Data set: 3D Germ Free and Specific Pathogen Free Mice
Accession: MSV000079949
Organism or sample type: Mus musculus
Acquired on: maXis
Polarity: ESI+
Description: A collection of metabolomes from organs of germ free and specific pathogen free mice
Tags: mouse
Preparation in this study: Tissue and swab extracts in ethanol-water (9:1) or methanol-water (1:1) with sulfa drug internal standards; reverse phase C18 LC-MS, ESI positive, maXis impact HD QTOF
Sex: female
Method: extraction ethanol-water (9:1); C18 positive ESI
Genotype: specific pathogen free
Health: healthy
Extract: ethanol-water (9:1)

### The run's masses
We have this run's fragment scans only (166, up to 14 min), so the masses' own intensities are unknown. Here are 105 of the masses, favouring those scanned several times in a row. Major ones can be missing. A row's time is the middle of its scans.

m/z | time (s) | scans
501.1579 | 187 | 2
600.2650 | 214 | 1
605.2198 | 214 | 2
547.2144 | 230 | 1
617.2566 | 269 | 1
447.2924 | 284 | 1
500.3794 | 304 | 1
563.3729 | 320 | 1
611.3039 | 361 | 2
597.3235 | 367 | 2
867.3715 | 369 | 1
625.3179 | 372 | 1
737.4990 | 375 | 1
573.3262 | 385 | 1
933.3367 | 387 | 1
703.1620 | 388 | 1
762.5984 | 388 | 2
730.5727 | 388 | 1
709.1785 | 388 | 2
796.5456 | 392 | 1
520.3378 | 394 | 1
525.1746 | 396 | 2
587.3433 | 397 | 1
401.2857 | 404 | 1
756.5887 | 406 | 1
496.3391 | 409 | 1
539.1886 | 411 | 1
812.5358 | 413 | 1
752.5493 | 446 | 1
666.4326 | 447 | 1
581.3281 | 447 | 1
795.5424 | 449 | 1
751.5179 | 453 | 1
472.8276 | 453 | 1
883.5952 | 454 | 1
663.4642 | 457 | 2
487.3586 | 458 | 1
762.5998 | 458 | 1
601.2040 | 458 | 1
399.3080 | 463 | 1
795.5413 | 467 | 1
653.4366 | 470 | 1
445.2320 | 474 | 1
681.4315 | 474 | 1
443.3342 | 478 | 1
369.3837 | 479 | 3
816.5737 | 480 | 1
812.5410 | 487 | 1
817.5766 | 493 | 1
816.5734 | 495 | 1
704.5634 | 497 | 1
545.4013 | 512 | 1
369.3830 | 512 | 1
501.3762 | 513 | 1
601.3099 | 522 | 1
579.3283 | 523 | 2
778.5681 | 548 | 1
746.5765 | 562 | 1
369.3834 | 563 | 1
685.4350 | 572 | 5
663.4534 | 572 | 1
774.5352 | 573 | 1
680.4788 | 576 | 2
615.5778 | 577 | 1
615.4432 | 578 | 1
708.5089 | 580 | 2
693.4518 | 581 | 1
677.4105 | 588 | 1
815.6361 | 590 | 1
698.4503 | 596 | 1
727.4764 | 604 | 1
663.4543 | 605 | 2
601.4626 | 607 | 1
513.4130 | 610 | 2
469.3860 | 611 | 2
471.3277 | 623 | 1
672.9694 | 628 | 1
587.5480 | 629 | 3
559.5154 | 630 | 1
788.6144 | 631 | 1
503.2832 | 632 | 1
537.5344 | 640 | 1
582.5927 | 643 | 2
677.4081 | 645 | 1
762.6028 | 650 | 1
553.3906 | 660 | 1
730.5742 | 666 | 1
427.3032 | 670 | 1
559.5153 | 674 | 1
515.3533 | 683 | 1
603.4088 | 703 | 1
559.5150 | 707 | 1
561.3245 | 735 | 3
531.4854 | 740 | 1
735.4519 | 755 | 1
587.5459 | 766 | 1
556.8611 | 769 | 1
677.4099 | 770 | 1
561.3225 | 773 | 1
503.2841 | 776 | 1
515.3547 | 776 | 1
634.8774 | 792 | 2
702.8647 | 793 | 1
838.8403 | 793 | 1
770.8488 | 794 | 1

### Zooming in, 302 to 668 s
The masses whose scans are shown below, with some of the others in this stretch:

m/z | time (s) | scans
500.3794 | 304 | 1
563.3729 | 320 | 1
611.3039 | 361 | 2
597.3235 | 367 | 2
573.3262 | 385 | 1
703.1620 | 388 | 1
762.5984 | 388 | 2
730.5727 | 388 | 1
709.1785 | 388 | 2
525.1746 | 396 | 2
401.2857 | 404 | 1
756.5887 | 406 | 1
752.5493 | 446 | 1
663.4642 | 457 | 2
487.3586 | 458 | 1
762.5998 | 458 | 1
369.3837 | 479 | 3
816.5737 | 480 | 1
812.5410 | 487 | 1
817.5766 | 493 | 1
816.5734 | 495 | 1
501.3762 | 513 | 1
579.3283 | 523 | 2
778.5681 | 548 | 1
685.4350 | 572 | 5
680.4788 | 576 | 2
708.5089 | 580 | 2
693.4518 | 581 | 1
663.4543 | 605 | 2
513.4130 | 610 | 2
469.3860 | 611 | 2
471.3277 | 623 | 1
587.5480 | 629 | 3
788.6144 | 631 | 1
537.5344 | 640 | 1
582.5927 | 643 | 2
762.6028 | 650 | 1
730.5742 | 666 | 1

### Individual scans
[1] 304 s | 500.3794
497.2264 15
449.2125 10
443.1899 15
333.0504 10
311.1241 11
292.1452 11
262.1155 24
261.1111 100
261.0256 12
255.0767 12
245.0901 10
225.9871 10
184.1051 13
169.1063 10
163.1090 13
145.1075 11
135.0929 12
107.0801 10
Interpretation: Small ions: 145.1075 C5H13N4O+.

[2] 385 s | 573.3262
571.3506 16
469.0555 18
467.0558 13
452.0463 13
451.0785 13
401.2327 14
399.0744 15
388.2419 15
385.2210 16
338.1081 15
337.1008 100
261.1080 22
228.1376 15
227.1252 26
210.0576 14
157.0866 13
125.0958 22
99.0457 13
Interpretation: Small ions: 157.0866 C8H13O3+.

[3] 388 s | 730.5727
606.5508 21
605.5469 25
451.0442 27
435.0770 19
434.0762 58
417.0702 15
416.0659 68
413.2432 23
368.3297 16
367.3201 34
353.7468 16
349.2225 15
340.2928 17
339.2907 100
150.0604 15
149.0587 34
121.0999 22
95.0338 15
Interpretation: C41H81NO7P+; most likely C41H77O7P as [M+NH4]+. No structure assigned.

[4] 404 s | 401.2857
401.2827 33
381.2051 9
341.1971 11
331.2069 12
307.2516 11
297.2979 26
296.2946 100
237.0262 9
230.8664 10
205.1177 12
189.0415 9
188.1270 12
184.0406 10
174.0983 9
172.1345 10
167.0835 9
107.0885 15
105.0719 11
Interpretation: Unknown.

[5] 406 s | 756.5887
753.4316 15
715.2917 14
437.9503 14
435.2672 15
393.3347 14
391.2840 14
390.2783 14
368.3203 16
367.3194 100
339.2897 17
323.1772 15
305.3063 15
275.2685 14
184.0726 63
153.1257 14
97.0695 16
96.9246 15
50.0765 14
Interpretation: Tentative composition C43H83NO7P+.

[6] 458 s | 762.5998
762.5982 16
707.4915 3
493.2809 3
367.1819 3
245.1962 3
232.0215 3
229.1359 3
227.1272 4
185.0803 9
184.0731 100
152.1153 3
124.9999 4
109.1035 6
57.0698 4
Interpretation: PC 34:0, C42H84NO8P, [M+H]+; phosphatidylcholine by its class-specific fragments. Sum composition; the individual chains are not resolved.
Peaks: 762.5982 C42H85NO8P+ precursor; 227.1272 C12H19O4+; 185.0803 C9H13O4+; 184.0731 C5H15NO4P+; 57.0698 C4H9+

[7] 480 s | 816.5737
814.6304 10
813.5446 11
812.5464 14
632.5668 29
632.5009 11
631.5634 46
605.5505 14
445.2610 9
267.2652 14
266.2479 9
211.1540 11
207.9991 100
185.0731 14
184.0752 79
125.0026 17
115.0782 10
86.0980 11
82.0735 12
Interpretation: PS 38:2, C44H82NO10P, [M+H]+; phosphatidylserine by its class-specific fragments.
Peaks: 631.5634 C41H75O4+; 605.5505 C39H73O4+; 266.2479 C17H32NO+

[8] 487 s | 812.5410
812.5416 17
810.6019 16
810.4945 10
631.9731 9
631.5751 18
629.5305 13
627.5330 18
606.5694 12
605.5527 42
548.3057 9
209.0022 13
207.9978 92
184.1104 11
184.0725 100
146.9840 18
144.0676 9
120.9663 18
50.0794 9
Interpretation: Tentative composition C44H79NO10P+. Confidence 0.57. Likely class: Glycerophospholipids.
Peaks: 812.5416 C44H79NO10P+ precursor; 627.5330 C41H71O4+; 184.1104 C6H19NO3P+; 184.0725 C5H15NO4P+; 146.9840 C4H4O4P+

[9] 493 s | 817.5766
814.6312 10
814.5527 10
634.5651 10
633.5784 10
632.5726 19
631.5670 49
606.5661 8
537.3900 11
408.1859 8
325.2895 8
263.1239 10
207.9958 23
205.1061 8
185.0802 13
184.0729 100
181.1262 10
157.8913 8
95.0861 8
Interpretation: Likely the lipid PS 38:2 (C44H82NO10P, [M+H]+). What was isolated is the M+1 isotope of that ion. Confidence 0.81.

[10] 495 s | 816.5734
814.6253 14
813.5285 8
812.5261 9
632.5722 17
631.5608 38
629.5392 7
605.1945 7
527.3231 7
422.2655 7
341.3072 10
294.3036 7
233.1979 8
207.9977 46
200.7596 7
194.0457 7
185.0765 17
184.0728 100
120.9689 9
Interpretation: Level 3: PS 38:2 | C44H82NO10P | [M+H]+. Only the total of carbons and double bonds is known.
Peaks: 632.5722 C37H79NO4P+; 422.2655 C20H41NO6P+; 341.3072 C24H39N+•; 194.0457 C9H8NO4+; 120.9689 C2H2O4P+

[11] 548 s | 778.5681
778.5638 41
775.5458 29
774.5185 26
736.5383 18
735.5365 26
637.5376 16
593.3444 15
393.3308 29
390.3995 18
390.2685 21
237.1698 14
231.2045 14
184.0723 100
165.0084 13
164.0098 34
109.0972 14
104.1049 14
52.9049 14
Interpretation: Tentative composition C45H81NO7P+. This scan alone may not settle the call.

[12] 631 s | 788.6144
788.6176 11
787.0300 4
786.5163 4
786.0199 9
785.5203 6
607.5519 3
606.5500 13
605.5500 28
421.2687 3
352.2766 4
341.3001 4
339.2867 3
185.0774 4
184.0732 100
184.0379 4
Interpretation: phosphatidylcholine; PC 36:1; C44H86NO8P; [M+H]+.
Peaks: 788.6176 C44H87NO8P+ precursor; 605.5500 C39H73O4+; 184.0732 C5H15NO4P+

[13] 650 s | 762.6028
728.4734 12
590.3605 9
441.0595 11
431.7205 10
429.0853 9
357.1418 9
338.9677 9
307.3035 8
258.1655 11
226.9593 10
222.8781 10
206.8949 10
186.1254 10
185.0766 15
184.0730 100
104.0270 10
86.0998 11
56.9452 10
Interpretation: phosphatidylcholine; PC 34:0; C42H84NO8P; [M+H]+.
Peaks: 184.0730 C5H15NO4P+

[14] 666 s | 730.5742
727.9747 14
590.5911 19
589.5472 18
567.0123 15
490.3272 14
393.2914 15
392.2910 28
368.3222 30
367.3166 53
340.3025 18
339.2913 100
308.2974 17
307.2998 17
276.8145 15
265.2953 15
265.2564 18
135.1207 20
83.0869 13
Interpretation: C41H81NO7P+; most likely C41H80NO7P as [M+H]+. No structure assigned.

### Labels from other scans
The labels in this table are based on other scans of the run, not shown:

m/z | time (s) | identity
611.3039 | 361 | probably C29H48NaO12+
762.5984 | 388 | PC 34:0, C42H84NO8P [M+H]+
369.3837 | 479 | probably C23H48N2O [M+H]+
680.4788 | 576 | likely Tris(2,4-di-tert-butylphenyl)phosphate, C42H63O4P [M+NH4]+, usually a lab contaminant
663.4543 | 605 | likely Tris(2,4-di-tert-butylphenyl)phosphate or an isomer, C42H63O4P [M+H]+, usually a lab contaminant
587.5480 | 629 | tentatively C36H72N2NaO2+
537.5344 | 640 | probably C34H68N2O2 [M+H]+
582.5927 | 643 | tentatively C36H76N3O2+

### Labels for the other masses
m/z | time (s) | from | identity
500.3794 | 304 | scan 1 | unknown
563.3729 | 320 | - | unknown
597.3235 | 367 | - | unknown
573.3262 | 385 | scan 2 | unknown
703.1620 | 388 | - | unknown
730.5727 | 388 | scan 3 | probably C41H77O7P [M+NH4]+
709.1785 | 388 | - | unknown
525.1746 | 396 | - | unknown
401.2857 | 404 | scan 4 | unknown
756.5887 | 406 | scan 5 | tentatively C43H83NO7P+
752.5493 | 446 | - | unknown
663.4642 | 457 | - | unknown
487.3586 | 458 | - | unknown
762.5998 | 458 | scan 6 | PC 34:0, C42H84NO8P [M+H]+
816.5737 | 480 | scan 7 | PS 38:2, C44H82NO10P [M+H]+
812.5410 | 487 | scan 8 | tentatively C44H79NO10P+
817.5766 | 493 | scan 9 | perhaps an isotope peak of C44H83NO10P+
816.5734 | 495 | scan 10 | PS 38:2, C44H82NO10P [M+H]+
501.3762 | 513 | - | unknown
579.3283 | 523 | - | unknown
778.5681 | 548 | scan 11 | tentatively C45H81NO7P+
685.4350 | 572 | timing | probably [M+Na]+ of the molecule that gives 680.4788 (likely Tris(2,4-di-tert-butylphenyl)phosphate), usually a lab contaminant
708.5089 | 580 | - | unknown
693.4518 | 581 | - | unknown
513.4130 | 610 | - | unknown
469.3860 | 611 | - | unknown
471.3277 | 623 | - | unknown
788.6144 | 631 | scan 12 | PC 36:1, C44H86NO8P [M+H]+
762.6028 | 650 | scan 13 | PC 34:0, C42H84NO8P [M+H]+
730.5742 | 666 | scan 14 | probably C41H80NO7P [M+H]+

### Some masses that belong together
- At 576 s, 2 masses probably come from one molecule, likely Tris(2,4-di-tert-butylphenyl)phosphate (C42H63O4P), usually a lab contaminant: 680.4788 [M+NH4]+ and 685.4350 [M+Na]+.